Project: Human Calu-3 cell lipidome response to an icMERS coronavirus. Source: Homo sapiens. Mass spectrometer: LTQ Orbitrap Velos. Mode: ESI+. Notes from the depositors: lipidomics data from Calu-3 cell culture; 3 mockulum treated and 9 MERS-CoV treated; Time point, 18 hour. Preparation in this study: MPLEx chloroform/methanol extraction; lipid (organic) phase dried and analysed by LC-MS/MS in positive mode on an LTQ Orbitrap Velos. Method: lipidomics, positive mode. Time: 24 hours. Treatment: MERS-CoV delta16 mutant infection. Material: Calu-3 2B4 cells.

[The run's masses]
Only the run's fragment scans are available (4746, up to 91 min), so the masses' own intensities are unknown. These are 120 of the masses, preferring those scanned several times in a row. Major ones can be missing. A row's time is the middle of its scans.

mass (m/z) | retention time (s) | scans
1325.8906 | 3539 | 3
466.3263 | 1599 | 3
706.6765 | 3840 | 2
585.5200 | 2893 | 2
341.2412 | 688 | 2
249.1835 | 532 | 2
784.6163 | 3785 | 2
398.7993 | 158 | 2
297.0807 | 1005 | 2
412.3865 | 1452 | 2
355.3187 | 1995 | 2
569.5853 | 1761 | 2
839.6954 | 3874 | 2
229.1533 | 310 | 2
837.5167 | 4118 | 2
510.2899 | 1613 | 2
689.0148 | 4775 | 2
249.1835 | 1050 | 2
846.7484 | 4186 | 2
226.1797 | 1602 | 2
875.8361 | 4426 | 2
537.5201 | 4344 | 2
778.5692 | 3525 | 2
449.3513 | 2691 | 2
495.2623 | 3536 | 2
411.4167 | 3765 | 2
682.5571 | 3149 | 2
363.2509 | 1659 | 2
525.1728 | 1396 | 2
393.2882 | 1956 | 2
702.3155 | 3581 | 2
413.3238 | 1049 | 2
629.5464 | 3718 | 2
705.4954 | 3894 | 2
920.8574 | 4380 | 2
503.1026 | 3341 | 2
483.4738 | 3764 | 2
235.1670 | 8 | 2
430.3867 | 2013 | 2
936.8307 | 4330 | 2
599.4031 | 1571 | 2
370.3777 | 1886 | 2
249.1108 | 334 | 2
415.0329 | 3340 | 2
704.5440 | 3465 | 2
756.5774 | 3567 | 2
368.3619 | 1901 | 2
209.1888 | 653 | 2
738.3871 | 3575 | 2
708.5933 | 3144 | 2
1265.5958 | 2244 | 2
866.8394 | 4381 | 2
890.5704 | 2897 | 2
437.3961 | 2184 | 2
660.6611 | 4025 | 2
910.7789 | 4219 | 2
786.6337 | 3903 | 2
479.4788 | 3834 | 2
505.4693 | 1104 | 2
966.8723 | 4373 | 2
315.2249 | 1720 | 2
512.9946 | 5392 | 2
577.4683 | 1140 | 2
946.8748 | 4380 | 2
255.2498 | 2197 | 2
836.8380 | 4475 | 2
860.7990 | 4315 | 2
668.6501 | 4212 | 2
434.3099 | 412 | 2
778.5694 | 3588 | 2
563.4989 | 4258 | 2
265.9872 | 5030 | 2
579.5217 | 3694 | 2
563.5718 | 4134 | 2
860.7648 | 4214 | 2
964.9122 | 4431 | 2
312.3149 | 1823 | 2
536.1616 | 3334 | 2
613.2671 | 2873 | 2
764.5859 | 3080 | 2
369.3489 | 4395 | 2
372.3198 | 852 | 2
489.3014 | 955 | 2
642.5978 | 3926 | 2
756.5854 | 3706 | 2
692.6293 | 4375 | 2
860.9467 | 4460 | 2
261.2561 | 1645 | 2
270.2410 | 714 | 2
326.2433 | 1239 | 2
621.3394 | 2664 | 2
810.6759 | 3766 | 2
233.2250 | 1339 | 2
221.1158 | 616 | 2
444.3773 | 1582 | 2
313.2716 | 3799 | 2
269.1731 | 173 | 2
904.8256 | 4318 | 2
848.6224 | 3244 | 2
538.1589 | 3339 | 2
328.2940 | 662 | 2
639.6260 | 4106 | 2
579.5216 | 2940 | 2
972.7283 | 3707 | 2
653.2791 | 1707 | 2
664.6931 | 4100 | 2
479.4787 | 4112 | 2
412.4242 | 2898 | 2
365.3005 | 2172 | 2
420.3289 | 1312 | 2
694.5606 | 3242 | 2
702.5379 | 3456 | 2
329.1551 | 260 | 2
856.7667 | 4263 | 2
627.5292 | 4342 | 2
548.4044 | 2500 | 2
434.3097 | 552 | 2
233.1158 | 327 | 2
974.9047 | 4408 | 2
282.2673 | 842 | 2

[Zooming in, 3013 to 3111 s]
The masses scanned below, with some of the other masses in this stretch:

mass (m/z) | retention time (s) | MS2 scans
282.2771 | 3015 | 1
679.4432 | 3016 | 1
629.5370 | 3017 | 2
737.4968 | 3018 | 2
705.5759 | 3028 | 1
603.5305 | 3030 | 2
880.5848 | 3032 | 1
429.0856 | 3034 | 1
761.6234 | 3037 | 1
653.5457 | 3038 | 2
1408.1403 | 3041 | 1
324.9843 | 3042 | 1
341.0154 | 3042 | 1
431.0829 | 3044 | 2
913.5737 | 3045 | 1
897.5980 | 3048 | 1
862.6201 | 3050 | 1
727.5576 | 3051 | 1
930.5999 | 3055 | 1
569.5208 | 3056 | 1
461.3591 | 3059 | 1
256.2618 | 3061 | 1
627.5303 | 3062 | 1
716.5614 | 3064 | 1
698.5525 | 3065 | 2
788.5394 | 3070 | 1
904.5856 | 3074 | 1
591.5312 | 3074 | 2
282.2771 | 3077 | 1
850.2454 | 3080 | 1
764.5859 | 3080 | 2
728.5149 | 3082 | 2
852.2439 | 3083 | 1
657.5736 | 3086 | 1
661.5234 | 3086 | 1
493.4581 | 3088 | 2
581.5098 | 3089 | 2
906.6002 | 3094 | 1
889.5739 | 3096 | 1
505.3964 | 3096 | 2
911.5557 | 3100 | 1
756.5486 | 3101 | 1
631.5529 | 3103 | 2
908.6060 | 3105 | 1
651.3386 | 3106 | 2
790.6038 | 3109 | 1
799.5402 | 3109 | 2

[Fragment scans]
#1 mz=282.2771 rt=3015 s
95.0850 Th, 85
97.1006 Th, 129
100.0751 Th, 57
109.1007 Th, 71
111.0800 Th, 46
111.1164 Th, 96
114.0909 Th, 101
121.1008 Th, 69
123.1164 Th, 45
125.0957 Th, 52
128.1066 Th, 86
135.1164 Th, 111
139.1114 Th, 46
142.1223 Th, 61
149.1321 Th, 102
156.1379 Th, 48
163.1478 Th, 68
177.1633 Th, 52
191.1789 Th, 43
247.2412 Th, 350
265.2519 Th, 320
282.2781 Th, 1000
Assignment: A weak lead: FA 18:1 amide, C18H35NO, [M+H]+.
Peak assignments: 95.0850 C7H11+; 97.1006 C7H13+; 100.0751 C5H10NO+; 109.1007 C8H13+; 111.0800 C7H11O+; 111.1164 C8H15+; 114.0909 C6H12NO+; 121.1008 C9H13+; 123.1164 C9H15+; 125.0957 C8H13O+; 128.1066 C7H14NO+; 135.1164 C10H15+; 139.1114 C9H15O+; 142.1223 C8H16NO+; 149.1321 C11H17+; 156.1379 C9H18NO+; 247.2412 C18H31+; 265.2519 C18H33O+; 282.2781 precursor

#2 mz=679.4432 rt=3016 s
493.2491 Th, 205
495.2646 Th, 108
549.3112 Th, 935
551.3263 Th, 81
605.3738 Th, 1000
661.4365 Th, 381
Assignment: Neutral losses: H2O to 661.4365. Candidate ion formulas, none certain: C42H64O5P+ 0.39; C32H63N4O11+ 0.13.

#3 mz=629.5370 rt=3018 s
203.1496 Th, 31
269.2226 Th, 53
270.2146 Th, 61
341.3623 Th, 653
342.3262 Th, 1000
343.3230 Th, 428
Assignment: Tentative composition C41H71O4+. What was isolated is the M+2 isotope of that ion.

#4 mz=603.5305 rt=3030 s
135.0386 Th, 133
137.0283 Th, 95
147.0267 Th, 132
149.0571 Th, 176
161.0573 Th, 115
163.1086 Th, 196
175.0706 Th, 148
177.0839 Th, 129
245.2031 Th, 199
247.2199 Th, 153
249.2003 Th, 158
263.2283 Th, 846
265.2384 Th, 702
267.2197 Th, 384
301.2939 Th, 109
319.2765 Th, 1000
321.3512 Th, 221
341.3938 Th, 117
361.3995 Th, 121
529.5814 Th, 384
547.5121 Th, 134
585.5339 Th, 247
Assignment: Tentative composition C39H71O4+.

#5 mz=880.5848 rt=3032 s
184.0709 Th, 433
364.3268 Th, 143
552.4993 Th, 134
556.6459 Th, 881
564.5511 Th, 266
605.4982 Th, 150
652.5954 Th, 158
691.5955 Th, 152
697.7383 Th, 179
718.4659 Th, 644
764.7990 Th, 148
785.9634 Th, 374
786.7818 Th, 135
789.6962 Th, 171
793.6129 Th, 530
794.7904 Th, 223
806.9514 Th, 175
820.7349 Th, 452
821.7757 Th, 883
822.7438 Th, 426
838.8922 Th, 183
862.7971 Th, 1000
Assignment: Tentative composition C45H87NO13P+. Much of the strong signal is not assigned to this ion.

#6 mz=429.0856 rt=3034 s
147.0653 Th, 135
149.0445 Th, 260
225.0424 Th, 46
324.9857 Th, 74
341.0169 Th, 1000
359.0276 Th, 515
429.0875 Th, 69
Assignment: Likely siloxane background ion.

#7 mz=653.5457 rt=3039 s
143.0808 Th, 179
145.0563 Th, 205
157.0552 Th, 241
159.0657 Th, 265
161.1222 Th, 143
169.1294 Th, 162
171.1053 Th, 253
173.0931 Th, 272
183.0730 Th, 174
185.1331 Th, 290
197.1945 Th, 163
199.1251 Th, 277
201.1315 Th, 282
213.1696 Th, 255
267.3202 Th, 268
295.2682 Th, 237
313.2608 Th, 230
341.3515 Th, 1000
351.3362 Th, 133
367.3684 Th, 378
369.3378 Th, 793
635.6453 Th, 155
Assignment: Composition C43H73O4+; not identified further. This scan alone may not settle the call. Much of the strong signal is not assigned to this ion.

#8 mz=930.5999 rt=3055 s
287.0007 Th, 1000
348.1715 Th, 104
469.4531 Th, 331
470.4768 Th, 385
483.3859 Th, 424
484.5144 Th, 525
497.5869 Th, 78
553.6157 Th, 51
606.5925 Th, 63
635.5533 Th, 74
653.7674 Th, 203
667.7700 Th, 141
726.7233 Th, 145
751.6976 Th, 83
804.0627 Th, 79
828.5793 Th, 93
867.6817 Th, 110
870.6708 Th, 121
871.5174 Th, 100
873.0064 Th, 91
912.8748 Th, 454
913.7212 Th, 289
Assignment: Tentative composition C49H89NO13P+.

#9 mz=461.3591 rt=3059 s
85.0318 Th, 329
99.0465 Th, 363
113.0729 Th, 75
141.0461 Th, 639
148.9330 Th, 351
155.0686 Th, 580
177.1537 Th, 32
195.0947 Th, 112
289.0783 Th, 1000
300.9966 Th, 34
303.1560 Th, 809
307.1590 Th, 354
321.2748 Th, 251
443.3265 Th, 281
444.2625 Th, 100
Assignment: Tentative composition C29H49O4+. This scan alone may not settle the call. Much of the strong signal is not assigned to this ion.

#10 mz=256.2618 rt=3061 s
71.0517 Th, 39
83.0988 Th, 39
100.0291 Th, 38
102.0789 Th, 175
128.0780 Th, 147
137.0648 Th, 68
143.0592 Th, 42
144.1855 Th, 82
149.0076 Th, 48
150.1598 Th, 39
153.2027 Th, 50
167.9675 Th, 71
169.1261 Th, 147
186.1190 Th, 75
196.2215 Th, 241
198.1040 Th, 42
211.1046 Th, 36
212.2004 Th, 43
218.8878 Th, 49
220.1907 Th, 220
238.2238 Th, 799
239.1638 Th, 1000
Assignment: Tentative composition C16H34NO+. Much of the strong signal is not assigned to this ion.

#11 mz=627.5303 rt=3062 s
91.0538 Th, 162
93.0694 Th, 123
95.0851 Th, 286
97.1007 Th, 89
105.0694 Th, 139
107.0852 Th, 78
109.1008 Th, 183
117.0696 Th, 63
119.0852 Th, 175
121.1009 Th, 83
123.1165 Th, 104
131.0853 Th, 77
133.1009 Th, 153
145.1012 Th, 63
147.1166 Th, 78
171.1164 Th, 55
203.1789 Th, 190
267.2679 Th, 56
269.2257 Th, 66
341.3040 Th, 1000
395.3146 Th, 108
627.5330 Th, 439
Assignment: Tentative composition C41H71O4+.
Peak assignments: 91.0538 C7H7+; 93.0694 C7H9+; 95.0851 C7H11+; 97.1007 C7H13+; 105.0694 C8H9+; 107.0852 C8H11+; 109.1008 C8H13+; 117.0696 C9H9+; 119.0852 C9H11+; 121.1009 C9H13+; 123.1165 C9H15+; 131.0853 C10H11+; 133.1009 C10H13+; 145.1012 C11H13+; 147.1166 C11H15+; 171.1164 C13H15+; 203.1789 C15H23+; 267.2679 C18H35O+; 269.2257 C20H29+; 341.3040 C21H41O3+; 395.3146 C24H43O4+; 627.5330 precursor

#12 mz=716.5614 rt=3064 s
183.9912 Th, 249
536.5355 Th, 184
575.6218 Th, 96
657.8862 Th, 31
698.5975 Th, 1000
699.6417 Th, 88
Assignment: Tentative composition C40H78NO9+. Another ion of the same compound would help confirm this. Much of the strong signal is not assigned to this ion.

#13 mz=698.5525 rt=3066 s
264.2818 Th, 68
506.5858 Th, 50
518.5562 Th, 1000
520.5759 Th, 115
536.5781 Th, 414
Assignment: Composition C40H76NO8+; not identified further. This scan alone may not settle the call. Much of the strong signal is not assigned to this ion.

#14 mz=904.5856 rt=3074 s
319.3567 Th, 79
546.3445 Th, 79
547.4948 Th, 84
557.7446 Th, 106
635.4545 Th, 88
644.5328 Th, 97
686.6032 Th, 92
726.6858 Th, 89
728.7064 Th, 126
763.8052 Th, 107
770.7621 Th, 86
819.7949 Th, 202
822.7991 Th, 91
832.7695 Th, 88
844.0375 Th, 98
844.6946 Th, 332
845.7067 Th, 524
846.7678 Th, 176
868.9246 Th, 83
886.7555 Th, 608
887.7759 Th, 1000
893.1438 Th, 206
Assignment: Tentative composition C47H87NO13P+. Much of the strong signal is not assigned to this ion.

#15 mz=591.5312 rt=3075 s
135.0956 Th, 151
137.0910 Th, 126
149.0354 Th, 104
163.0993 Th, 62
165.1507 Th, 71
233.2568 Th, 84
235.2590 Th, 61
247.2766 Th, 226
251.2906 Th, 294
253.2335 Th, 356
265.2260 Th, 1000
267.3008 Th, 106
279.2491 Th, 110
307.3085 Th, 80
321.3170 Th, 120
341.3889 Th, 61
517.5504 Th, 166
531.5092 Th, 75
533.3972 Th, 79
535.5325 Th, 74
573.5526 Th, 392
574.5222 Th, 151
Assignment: Tentative composition C38H71O4+.

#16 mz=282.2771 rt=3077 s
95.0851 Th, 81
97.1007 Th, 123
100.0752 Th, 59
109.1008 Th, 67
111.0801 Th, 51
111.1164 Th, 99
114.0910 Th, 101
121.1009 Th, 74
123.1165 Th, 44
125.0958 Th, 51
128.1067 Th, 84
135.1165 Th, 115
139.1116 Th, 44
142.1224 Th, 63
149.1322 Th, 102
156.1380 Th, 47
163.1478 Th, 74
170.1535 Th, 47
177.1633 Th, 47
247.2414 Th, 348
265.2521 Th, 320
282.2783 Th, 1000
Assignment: A weak lead: FA 18:1 amide, C18H35NO, [M+H]+.
Peak assignments: 95.0851 C7H11+; 97.1007 C7H13+; 100.0752 C5H10NO+; 109.1008 C8H13+; 111.0801 C7H11O+; 111.1164 C8H15+; 114.0910 C6H12NO+; 121.1009 C9H13+; 123.1165 C9H15+; 125.0958 C8H13O+; 128.1067 C7H14NO+; 135.1165 C10H15+; 139.1116 C9H15O+; 142.1224 C8H16NO+; 149.1322 C11H17+; 156.1380 C9H18NO+; 170.1535 C10H20NO+; 247.2414 C18H31+; 265.2521 C18H33O+; 282.2783 precursor

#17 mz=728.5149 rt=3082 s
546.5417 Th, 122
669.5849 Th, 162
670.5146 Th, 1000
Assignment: C38H76NNaO8P+; most likely C38H76NO8P as [M+Na]+. No structure assigned. This scan alone may not settle the call.

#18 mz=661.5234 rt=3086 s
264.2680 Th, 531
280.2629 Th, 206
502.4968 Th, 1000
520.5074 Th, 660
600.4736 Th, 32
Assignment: Probably PE-Cer 34:1;O2, C36H73N2O6P, as [M+H]+.
Peak assignments: 264.2680 C18H34N+; 280.2629 C18H34NO+; 502.4968 C34H64NO+; 520.5074 C34H66NO2+

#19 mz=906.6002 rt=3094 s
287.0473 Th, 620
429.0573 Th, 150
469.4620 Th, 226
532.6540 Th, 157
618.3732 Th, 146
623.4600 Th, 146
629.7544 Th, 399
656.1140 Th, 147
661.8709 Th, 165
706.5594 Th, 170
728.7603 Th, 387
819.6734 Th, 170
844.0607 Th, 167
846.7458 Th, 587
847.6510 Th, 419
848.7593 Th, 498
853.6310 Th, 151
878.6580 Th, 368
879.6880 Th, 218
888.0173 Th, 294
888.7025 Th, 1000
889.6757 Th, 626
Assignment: Tentative composition C47H89NO13P+. Much of the strong signal is not assigned to this ion.

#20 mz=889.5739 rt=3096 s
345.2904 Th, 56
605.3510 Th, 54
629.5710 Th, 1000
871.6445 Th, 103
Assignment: C47H86O13P+; most likely C47H85O13P as [M+H]+. No structure assigned. Likely class: Glycerophospholipids. This scan alone may not settle the call.
Peak assignments: 629.5710 C38H77O6+

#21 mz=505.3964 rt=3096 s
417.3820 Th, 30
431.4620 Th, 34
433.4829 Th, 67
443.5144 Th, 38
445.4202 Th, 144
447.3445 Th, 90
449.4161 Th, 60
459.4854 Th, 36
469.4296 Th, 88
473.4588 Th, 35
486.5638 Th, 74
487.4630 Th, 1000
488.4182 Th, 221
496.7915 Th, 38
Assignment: Tentative composition C30H53N2O4+. This scan alone may not settle the call.

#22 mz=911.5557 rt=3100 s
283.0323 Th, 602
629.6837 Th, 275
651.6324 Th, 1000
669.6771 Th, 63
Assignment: Elutes with scan 20, and together they fit one molecule, C47H85O13P, as [M+H]+ there and [M+Na]+ here. That would make the ion C47H85NaO13P+.

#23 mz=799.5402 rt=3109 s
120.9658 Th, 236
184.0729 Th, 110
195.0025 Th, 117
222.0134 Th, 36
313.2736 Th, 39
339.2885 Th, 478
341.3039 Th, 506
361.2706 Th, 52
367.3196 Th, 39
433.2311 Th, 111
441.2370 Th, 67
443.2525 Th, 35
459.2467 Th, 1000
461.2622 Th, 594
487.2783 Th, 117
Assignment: Tentative composition C42H81NaO10P+.
Peak assignments: 195.0025 C3H9NaO6P+; 339.2885 C21H39O3+; 341.3039 C21H41O3+; 361.2706 C21H38NaO3+; 433.2311 C19H39NaO7P+; 441.2370 C21H39NaO6P+; 459.2467 C21H41NaO7P+; 461.2622 C21H43NaO7P+; 487.2783 C23H45NaO7P+

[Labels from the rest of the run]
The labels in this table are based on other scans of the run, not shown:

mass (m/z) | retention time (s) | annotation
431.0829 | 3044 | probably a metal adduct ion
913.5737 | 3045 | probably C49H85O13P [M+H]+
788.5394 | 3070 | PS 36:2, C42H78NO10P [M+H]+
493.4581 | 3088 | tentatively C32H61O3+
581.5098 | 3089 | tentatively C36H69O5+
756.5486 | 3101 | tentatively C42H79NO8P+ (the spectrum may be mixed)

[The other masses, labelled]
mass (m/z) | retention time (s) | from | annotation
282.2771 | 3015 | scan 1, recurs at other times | tentatively FA 18:1 amide, C18H35NO [M+H]+, usually a lab contaminant (perhaps background, or a peak's tail)
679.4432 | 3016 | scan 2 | unlabelled
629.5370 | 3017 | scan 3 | perhaps an isotope peak of C41H71O4+
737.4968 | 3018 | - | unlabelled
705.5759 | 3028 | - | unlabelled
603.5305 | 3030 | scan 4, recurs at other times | tentatively C39H71O4+ (perhaps background, or a peak's tail)
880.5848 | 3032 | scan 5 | tentatively C45H87NO13P+ (the spectrum may be mixed)
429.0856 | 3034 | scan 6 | probably a siloxane background ion
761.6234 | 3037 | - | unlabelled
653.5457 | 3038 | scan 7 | probably C43H73O4+ (the spectrum may be mixed)
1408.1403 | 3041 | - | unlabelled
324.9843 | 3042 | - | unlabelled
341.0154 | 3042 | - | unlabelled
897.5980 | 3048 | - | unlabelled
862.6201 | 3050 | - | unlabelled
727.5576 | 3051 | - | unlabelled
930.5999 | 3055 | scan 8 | tentatively C49H89NO13P+
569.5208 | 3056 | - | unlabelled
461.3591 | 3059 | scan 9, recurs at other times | tentatively C29H49O4+ (the spectrum may be mixed) (perhaps background, or a peak's tail)
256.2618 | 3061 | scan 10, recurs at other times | tentatively C16H34NO+ (the spectrum may be mixed) (perhaps background, or a peak's tail)
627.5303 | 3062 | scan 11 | tentatively C41H71O4+
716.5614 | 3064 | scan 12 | tentatively C40H78NO9+ (the spectrum may be mixed)
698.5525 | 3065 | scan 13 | probably C40H76NO8+ (the spectrum may be mixed)
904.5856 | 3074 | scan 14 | tentatively C47H87NO13P+ (the spectrum may be mixed)
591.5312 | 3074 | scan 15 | tentatively C38H71O4+
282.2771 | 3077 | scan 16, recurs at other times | tentatively FA 18:1 amide, C18H35NO [M+H]+, usually a lab contaminant (perhaps background, or a peak's tail)
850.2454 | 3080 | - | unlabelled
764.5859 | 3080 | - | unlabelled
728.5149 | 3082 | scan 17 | probably C38H76NO8P [M+Na]+
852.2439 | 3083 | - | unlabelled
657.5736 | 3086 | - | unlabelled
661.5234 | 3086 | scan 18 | likely PE-Cer 34:1;O2, C36H73N2O6P [M+H]+
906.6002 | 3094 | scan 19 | tentatively C47H89NO13P+ (the spectrum may be mixed)
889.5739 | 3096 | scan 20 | probably C47H85O13P [M+H]+
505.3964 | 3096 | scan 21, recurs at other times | tentatively C30H53N2O4+ (perhaps background, or a peak's tail)
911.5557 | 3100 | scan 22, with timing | probably [M+Na]+ of the molecule that gives 889.5739 (C47H85O13P)
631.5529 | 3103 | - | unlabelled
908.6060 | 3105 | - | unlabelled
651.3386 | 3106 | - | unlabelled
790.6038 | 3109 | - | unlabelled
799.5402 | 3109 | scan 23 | tentatively C42H81NaO10P+

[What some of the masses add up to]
- At 3096 s, 2 masses probably come from one molecule, C47H85O13P: 889.5739 [M+H]+ and 911.5557 [M+Na]+.